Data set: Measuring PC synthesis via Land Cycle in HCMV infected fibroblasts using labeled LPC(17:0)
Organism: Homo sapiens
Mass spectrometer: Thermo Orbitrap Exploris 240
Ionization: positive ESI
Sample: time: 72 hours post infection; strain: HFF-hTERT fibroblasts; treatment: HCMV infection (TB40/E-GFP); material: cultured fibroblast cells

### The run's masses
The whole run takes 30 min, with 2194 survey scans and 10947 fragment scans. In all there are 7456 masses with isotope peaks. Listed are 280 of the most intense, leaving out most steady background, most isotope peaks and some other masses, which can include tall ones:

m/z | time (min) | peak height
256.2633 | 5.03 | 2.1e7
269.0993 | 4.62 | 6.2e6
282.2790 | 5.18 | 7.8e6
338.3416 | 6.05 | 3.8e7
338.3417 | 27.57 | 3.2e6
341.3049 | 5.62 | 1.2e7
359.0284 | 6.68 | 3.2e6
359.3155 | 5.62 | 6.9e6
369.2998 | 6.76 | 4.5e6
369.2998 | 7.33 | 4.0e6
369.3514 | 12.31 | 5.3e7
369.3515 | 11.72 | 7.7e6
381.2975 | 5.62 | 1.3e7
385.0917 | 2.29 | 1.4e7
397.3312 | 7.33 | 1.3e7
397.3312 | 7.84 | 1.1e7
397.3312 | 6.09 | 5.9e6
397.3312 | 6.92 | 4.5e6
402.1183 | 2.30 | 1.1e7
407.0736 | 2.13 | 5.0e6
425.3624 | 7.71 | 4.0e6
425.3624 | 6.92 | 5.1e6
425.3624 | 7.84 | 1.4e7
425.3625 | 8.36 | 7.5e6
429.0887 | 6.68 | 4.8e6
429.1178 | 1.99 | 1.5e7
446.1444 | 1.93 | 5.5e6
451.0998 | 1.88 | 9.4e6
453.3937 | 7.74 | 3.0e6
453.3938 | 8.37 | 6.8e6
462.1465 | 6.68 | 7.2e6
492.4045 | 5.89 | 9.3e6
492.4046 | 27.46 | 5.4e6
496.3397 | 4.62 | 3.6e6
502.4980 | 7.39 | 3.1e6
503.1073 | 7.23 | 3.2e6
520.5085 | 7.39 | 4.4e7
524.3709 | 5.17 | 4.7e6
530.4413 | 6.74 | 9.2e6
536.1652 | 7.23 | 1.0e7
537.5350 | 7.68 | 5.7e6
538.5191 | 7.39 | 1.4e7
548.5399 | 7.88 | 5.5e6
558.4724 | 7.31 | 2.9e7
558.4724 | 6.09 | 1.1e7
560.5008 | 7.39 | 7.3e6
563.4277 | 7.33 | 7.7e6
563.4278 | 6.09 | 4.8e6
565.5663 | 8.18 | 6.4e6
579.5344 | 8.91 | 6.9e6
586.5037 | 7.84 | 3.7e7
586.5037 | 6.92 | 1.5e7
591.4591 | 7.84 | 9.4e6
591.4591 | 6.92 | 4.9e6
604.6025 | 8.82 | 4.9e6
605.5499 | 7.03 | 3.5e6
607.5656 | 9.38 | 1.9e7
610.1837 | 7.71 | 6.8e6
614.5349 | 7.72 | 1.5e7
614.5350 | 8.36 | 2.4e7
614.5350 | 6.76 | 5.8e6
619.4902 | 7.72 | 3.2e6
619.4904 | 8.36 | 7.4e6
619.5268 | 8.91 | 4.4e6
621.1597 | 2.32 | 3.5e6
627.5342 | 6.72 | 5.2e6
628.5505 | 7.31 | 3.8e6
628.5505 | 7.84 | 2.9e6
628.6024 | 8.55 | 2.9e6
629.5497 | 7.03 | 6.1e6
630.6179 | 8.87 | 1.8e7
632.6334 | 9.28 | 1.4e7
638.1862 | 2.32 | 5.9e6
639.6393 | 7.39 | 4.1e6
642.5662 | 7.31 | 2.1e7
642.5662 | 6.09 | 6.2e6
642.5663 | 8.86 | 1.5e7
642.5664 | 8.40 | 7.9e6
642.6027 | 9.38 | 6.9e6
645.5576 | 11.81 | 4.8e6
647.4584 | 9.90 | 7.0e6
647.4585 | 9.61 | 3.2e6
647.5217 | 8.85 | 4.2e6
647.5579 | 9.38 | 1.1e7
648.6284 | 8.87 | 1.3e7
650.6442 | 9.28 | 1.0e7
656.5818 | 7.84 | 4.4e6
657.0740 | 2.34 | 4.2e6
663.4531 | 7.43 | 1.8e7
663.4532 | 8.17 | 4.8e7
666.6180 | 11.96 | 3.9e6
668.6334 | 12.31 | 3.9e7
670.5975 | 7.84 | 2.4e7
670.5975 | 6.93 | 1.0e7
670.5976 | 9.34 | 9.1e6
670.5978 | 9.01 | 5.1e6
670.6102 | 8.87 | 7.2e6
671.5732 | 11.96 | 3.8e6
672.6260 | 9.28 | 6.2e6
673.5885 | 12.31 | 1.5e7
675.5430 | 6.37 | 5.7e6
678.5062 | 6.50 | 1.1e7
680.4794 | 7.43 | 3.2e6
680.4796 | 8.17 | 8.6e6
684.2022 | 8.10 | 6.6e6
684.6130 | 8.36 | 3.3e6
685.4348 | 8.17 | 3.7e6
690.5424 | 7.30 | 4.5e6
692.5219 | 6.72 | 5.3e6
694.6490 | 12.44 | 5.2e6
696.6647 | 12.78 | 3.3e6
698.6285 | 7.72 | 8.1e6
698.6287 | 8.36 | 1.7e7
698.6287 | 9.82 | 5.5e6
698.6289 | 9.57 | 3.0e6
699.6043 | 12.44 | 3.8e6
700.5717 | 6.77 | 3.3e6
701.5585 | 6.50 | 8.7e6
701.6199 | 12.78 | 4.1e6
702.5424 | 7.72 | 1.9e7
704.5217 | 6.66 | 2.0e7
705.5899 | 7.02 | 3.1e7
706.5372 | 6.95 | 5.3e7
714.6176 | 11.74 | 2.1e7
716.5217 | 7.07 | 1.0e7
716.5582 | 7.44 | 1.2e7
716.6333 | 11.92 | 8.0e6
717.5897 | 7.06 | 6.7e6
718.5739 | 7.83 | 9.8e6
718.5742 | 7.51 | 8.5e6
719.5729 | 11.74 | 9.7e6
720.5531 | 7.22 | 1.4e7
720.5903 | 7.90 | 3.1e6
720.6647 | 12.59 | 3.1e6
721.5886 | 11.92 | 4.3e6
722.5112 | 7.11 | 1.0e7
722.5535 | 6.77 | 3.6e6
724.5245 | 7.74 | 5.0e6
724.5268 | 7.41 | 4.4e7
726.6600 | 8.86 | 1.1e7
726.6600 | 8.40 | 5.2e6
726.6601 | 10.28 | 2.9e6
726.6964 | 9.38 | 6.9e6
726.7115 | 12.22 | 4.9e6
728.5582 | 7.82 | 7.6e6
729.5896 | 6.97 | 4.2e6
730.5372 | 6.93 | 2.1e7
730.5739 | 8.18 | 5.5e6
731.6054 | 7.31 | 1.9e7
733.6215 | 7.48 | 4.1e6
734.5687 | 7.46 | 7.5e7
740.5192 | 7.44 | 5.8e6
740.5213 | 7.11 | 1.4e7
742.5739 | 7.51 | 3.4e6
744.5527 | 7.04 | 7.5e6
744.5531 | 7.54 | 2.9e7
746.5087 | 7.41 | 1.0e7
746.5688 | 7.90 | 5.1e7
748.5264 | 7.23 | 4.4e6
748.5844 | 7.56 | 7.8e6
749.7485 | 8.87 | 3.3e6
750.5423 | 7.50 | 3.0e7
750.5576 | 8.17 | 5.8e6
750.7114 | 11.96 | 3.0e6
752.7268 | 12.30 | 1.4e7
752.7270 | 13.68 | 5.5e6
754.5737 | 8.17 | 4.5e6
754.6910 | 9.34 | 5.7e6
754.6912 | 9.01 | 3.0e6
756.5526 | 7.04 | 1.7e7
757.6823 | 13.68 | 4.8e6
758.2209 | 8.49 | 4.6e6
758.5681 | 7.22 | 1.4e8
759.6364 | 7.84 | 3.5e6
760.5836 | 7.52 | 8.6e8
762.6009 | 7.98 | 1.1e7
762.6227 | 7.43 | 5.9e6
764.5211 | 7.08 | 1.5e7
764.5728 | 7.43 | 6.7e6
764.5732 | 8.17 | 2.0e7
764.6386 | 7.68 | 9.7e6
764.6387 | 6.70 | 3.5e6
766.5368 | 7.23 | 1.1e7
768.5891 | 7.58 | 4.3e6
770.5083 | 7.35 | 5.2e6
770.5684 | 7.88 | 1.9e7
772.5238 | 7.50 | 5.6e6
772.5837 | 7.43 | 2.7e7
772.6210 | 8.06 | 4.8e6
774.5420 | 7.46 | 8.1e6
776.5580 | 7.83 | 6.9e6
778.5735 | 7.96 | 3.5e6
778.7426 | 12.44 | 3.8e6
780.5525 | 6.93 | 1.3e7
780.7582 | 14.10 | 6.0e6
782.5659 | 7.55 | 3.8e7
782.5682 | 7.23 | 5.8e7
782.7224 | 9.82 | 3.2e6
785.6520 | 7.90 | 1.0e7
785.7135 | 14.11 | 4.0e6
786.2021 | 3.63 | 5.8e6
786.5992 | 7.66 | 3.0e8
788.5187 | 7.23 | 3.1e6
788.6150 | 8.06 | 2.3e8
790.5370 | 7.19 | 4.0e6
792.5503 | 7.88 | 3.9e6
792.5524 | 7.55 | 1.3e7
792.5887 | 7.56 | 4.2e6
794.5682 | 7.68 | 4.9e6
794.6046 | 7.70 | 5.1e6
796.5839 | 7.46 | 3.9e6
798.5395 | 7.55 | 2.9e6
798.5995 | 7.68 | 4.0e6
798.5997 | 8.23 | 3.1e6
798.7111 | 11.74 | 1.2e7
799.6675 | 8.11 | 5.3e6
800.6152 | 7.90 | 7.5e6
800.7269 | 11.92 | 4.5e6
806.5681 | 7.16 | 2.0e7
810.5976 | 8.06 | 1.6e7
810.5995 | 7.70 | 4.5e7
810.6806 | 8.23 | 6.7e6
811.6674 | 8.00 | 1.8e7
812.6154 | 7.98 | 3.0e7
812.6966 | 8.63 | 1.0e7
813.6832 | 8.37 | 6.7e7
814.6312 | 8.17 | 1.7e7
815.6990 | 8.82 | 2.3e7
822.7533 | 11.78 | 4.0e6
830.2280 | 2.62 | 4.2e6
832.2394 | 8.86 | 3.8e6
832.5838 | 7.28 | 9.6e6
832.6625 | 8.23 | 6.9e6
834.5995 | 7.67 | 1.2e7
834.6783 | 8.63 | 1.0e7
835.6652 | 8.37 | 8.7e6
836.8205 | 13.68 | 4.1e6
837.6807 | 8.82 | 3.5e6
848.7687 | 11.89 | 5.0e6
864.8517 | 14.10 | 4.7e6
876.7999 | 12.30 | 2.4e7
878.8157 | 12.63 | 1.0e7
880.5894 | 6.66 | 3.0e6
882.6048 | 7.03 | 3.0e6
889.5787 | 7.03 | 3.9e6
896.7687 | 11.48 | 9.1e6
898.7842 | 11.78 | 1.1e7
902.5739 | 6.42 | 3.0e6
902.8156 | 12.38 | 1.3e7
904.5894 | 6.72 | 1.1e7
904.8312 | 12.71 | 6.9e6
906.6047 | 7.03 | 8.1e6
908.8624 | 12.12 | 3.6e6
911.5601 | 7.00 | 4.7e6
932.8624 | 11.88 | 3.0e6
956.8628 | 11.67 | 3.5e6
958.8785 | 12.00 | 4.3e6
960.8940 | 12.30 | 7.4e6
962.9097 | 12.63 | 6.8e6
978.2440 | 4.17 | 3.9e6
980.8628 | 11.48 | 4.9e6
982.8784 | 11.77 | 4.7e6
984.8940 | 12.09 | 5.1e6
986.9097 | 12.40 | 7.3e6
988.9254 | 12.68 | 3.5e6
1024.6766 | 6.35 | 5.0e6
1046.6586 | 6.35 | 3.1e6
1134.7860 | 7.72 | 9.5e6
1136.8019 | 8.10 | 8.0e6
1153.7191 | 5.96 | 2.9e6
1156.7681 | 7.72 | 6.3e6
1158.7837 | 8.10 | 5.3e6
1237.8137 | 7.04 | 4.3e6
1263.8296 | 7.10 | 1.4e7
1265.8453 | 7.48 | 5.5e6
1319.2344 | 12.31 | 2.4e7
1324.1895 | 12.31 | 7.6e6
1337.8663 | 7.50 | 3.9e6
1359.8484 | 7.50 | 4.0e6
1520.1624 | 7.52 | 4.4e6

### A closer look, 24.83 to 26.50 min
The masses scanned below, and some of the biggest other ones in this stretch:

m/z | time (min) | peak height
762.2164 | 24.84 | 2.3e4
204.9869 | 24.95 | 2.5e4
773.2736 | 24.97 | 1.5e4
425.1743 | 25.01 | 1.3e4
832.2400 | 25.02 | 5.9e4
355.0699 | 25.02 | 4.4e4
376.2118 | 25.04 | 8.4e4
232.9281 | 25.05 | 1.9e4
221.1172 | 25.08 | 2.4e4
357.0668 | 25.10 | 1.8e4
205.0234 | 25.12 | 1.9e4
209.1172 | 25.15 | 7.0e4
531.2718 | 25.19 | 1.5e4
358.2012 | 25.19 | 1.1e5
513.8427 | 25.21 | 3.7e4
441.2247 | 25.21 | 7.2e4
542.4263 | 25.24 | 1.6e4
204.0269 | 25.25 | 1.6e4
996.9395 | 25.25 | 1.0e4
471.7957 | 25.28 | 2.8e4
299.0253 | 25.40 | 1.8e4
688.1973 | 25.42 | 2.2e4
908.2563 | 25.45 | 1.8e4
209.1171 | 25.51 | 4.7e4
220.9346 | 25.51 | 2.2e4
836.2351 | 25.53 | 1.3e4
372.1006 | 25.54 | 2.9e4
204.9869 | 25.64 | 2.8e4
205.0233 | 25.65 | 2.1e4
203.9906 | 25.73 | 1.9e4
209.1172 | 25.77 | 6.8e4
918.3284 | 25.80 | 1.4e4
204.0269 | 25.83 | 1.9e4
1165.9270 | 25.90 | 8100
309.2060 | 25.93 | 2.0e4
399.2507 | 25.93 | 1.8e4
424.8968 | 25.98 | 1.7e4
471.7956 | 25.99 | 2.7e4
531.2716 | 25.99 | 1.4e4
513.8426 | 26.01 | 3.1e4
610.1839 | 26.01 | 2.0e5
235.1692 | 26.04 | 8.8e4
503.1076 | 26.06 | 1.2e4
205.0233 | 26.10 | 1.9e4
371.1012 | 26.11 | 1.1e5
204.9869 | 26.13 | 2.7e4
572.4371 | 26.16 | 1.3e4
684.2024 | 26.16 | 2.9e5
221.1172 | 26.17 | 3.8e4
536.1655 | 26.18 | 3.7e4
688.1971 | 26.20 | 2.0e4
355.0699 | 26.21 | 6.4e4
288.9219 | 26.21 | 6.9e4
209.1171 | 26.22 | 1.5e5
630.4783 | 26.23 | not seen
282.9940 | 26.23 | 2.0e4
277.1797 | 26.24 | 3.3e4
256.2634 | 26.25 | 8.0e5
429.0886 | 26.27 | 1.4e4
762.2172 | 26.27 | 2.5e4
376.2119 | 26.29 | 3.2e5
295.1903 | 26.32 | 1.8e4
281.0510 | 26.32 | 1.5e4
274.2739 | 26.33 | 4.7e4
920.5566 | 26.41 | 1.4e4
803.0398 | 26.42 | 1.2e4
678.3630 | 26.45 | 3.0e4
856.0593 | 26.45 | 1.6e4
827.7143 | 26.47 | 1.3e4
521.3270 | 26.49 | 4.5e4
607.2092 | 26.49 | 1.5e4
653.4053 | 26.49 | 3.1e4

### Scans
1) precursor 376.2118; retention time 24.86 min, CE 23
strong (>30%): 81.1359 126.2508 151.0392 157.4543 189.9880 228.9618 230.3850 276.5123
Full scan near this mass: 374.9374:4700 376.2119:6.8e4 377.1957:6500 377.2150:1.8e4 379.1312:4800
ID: Tentative composition C21H30NO5+. This scan alone may not settle the call. Some main peaks are unassigned, so the spectrum may be mixed.

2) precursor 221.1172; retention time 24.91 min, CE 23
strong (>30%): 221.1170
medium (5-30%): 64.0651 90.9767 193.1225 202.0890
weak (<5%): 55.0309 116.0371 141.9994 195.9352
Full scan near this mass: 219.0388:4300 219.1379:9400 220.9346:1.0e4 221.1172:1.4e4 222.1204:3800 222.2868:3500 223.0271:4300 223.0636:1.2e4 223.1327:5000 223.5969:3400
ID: Losses from the precursor: CO to 193.1225. Tentative composition C13H17O3+. Possibly formed in the source.

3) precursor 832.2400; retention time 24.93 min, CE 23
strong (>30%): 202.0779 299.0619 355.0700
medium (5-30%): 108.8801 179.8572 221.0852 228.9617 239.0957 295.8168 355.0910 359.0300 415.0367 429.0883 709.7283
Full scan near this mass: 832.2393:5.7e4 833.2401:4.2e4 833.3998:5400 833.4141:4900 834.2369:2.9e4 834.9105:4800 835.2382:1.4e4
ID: Reads as siloxane background ion. Estimated probability 0.95.

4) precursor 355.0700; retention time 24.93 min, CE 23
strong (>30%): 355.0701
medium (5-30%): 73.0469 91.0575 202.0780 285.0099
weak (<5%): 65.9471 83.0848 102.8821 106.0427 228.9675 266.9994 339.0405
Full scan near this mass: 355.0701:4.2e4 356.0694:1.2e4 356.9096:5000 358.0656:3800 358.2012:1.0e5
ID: Reads as siloxane background ion. Estimated probability 0.95.

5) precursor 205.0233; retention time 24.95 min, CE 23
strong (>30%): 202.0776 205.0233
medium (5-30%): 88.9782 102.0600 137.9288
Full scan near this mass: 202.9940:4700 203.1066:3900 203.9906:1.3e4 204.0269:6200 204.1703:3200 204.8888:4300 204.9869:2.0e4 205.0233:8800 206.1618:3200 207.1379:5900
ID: Reads as inorganic or metal-containing ion. This scan alone may not settle the call. Estimated probability 0.78. The spectrum may be mixed.

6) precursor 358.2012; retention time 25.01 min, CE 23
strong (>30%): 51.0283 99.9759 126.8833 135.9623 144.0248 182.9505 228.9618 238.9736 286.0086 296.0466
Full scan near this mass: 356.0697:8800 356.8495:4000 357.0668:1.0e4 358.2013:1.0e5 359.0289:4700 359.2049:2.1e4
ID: Tentative composition C21H28NO4+. This scan alone may not settle the call. Some main peaks are unassigned, so the spectrum may be mixed.

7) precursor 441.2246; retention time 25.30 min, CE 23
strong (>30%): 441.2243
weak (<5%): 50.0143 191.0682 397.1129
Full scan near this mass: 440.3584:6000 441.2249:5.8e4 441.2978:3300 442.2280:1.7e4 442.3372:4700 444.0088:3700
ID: The ion is C24H34NaO6+. Estimated probability 0.92.

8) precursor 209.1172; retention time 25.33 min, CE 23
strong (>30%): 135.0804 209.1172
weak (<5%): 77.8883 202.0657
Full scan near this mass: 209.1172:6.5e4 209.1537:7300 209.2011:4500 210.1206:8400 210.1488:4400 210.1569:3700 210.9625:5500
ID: The ion is C12H17O3+. Estimated probability 0.98.

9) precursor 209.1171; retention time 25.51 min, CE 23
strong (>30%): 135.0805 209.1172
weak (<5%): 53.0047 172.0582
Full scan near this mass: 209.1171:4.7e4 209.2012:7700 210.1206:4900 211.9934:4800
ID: The ion is C12H17O3+. Estimated probability 0.98.

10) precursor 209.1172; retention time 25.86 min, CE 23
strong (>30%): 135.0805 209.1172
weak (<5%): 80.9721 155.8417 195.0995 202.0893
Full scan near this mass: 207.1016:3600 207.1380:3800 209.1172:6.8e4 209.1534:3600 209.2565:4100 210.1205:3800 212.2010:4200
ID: The ion is C12H17O3+. Estimated probability 0.93.
Candidates for C12H16O3 [M+H]+, with the chance of each: ethyl 2-(4-methoxyphenyl)propanoate, CCOC(=O)C(C)c1ccc(OC)cc1 (0.11); not listed (0.89)

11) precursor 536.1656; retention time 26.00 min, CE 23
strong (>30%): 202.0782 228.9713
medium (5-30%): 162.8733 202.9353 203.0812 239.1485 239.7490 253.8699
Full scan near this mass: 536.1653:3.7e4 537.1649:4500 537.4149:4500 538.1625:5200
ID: Reads as siloxane background ion. This scan alone may not settle the call. Estimated probability 0.93.

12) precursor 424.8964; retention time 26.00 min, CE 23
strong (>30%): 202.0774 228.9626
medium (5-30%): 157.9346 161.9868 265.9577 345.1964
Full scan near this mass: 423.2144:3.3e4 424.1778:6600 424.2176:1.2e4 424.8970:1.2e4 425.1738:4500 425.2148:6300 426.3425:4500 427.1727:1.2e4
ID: Reads as inorganic or metal-containing ion. Estimated probability 0.65. The spectrum may be mixed.

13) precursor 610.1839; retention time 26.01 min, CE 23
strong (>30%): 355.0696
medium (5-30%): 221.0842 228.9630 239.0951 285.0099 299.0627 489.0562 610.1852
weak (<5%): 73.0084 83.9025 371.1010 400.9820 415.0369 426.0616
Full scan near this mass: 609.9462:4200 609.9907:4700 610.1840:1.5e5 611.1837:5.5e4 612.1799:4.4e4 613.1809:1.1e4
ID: Reads as siloxane background ion. Estimated probability 0.95.

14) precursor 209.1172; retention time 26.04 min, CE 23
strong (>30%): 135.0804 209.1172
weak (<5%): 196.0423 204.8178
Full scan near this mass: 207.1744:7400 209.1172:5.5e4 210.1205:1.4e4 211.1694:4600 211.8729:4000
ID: The ion is C12H17O3+. Estimated probability 0.98.

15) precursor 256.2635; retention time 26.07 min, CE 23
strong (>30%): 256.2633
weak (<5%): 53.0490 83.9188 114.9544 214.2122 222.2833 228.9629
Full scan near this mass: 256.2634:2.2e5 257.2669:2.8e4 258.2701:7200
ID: Tentative composition C16H34NO+. Another ion of the same compound would help confirm this.

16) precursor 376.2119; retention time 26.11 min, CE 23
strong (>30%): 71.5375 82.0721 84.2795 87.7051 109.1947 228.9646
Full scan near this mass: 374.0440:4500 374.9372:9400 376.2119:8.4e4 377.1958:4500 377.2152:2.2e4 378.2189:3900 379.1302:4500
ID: Tentative composition C21H30NO5+. Another ion of the same compound would help confirm this. Some main peaks are unassigned, so the spectrum may be mixed.

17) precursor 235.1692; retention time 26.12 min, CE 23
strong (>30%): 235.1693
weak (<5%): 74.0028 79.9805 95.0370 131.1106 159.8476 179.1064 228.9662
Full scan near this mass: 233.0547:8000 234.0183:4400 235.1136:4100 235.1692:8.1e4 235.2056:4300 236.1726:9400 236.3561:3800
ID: Losses from the precursor: C4H8 to 179.1064. The ion is C15H23O2+. This scan alone may not settle the call.

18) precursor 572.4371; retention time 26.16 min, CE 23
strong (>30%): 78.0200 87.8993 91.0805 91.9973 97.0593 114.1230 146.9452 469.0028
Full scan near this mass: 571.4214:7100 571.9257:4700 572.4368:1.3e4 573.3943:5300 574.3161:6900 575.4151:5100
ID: Tentative composition C28H62NO10+. This scan alone may not settle the call. Some main peaks are unassigned, so the spectrum may be mixed.

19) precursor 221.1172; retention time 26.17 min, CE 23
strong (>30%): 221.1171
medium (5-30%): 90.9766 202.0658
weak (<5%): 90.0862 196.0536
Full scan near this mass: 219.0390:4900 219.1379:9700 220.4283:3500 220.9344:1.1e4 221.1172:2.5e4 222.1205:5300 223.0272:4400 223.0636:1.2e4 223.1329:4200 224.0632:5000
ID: The ion is C13H17O3+. This scan alone may not settle the call.

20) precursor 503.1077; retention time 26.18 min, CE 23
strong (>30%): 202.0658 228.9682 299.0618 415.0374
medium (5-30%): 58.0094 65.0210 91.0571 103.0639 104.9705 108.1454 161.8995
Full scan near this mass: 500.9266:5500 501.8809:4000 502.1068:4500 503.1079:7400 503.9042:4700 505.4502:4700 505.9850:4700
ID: Reads as siloxane background ion. This scan alone may not settle the call. Estimated probability 0.93.

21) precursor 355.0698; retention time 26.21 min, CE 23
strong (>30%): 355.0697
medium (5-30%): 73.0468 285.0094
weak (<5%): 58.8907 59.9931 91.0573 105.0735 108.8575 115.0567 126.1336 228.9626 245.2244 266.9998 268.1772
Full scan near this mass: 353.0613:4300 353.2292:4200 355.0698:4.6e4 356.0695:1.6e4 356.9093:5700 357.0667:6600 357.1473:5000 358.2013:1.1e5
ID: Reads as siloxane background ion. Estimated probability 0.95.

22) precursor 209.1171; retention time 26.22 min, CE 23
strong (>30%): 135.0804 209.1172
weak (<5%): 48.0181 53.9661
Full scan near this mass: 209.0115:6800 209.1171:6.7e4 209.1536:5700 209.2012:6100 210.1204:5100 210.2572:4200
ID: The ion is C12H17O3+. Estimated probability 0.92.

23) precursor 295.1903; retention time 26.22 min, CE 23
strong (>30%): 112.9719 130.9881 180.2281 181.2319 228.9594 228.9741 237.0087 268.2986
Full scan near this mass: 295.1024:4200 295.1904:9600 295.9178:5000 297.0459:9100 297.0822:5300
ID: Tentative composition C17H27O4+. Another ion of the same compound would help confirm this. Some main peaks are unassigned, so the spectrum may be mixed.

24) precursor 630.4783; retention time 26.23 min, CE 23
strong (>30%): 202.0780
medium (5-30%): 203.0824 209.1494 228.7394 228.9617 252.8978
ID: Tentative composition C31H68NO11+. This scan alone may not settle the call. Some main peaks are unassigned, so the spectrum may be mixed.

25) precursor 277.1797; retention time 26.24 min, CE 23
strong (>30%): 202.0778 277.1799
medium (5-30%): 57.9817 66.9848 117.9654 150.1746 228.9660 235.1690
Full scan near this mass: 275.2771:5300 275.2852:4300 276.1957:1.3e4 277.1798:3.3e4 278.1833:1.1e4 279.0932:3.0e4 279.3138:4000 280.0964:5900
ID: Losses from the precursor: C2H2O to 235.1690. The ion is C17H25O3+. This scan alone may not settle the call.

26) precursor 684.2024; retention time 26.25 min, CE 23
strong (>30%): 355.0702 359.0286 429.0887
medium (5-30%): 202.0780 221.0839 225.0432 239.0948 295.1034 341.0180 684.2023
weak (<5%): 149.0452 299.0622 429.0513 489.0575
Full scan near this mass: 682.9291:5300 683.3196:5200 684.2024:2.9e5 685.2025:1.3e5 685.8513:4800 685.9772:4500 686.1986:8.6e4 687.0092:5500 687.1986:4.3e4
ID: Reads as siloxane background ion. Estimated probability 0.95.

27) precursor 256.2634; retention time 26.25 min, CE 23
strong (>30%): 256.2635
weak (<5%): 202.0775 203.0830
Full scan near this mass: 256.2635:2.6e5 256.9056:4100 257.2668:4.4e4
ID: The ion is C16H34NO+. This scan alone may not settle the call.

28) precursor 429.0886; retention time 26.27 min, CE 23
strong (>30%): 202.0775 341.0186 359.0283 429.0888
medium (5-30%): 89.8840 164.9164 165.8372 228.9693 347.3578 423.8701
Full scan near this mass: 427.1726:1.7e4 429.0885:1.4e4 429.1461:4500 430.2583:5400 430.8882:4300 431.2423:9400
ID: Reads as siloxane background ion. Estimated probability 0.95.

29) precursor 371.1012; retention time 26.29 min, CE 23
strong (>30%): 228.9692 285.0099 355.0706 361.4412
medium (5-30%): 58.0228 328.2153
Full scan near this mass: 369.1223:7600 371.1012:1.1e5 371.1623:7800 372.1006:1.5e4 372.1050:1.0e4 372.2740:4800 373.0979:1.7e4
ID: Reads as siloxane background ion. This scan alone may not settle the call. Estimated probability 0.93.

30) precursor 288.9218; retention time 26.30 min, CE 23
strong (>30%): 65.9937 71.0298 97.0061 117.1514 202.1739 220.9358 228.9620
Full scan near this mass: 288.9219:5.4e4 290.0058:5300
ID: Reads as inorganic or metal-containing ion. This scan alone may not settle the call. Estimated probability 0.78.

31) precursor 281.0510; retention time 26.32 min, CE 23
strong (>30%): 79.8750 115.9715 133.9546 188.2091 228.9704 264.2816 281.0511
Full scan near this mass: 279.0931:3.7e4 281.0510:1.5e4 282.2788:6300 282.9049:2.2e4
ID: Reads as inorganic or metal-containing ion. Estimated probability 0.65.

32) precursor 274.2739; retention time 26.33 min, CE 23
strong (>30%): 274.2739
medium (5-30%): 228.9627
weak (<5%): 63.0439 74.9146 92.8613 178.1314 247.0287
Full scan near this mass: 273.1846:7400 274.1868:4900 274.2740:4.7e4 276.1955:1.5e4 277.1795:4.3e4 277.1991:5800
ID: Tentative composition C16H36NO2+.

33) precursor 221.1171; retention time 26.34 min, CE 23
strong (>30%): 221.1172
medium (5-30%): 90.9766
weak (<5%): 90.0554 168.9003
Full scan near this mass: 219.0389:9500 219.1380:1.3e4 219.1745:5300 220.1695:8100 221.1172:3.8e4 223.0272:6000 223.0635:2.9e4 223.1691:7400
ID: The ion is C13H17O3+. This scan alone may not settle the call.

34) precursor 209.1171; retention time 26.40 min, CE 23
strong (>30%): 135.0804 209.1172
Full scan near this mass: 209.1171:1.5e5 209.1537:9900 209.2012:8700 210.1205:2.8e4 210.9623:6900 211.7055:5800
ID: The ion is C12H17O3+. Estimated probability 0.98.

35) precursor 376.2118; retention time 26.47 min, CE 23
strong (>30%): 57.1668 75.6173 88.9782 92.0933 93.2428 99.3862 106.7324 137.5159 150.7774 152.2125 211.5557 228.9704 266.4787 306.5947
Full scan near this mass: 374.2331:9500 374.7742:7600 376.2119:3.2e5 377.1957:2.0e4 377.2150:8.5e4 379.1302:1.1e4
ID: Tentative composition C21H30NO5+. Another ion of the same compound would help confirm this. Some main peaks are unassigned, so the spectrum may be mixed.

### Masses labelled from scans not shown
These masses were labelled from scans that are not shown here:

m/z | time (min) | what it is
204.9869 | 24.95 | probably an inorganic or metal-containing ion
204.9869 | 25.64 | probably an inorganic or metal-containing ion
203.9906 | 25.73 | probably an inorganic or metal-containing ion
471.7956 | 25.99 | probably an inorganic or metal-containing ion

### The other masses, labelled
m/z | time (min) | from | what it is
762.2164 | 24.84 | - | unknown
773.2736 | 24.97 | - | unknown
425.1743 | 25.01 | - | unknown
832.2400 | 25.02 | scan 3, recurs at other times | probably a siloxane background ion (perhaps background, or a peak's tail)
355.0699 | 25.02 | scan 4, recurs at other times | probably a siloxane background ion (perhaps background, or a peak's tail)
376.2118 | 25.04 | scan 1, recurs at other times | tentatively C21H30NO5+ (the spectrum may be mixed) (perhaps background, or a peak's tail)
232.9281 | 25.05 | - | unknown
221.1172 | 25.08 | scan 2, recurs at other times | tentatively C13H17O3+ (perhaps background, or a peak's tail)
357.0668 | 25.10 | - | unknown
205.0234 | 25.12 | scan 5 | probably an inorganic or metal-containing ion
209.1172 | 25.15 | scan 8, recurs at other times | C12H17O3+ (perhaps background, or a peak's tail)
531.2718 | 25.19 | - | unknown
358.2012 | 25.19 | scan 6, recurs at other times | tentatively C21H28NO4+ (the spectrum may be mixed) (perhaps background, or a peak's tail)
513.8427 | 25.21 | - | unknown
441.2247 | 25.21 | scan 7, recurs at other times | C24H34NaO6+ (perhaps background, or a peak's tail)
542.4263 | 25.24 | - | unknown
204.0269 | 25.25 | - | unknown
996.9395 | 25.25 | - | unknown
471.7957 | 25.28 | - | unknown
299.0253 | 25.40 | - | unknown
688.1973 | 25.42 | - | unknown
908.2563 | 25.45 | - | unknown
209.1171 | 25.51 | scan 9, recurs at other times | C12H17O3+ (perhaps background, or a peak's tail)
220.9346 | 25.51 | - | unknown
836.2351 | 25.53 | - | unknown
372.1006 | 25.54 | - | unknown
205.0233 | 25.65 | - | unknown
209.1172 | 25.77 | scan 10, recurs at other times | C12H17O3+ (perhaps background, or a peak's tail)
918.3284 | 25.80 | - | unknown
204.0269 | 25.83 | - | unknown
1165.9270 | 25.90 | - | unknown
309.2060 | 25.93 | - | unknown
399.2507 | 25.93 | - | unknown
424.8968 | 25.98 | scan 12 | probably an inorganic or metal-containing ion
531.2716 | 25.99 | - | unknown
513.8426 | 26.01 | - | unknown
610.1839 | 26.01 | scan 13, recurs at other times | probably a siloxane background ion (perhaps background, or a peak's tail)
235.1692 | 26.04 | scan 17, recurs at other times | probably C15H23O2+ (perhaps background, or a peak's tail)
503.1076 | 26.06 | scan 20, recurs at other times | probably a siloxane background ion (perhaps background, or a peak's tail)
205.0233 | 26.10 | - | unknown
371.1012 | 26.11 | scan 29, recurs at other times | probably a siloxane background ion (perhaps background, or a peak's tail)
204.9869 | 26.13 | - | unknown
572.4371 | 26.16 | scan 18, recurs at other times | tentatively C28H62NO10+ (the spectrum may be mixed) (perhaps background, or a peak's tail)
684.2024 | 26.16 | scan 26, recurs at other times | probably a siloxane background ion (perhaps background, or a peak's tail)
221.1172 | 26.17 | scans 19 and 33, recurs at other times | probably C13H17O3+ (perhaps background, or a peak's tail)
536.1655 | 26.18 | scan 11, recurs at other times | probably a siloxane background ion (perhaps background, or a peak's tail)
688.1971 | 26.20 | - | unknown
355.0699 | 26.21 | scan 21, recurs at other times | probably a siloxane background ion (perhaps background, or a peak's tail)
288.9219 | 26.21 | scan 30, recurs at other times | probably an inorganic or metal-containing ion (perhaps background, or a peak's tail)
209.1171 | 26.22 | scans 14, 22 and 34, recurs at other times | C12H17O3+ (perhaps background, or a peak's tail)
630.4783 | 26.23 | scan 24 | tentatively C31H68NO11+ (the spectrum may be mixed) (not in the survey scan, so doubtful)
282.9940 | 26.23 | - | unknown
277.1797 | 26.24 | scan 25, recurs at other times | probably C17H25O3+ (perhaps background, or a peak's tail)
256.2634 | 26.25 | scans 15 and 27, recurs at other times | tentatively C16H34NO+ (perhaps background, or a peak's tail)
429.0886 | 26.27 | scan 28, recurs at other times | probably a siloxane background ion (perhaps background, or a peak's tail)
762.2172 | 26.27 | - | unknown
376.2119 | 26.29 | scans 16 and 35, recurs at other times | tentatively C21H30NO5+ (the spectrum may be mixed) (perhaps background, or a peak's tail)
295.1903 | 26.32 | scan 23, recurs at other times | tentatively C17H27O4+ (the spectrum may be mixed) (perhaps background, or a peak's tail)
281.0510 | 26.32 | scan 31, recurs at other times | probably an inorganic or metal-containing ion (perhaps background, or a peak's tail)
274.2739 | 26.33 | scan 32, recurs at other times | tentatively C16H36NO2+ (perhaps background, or a peak's tail)
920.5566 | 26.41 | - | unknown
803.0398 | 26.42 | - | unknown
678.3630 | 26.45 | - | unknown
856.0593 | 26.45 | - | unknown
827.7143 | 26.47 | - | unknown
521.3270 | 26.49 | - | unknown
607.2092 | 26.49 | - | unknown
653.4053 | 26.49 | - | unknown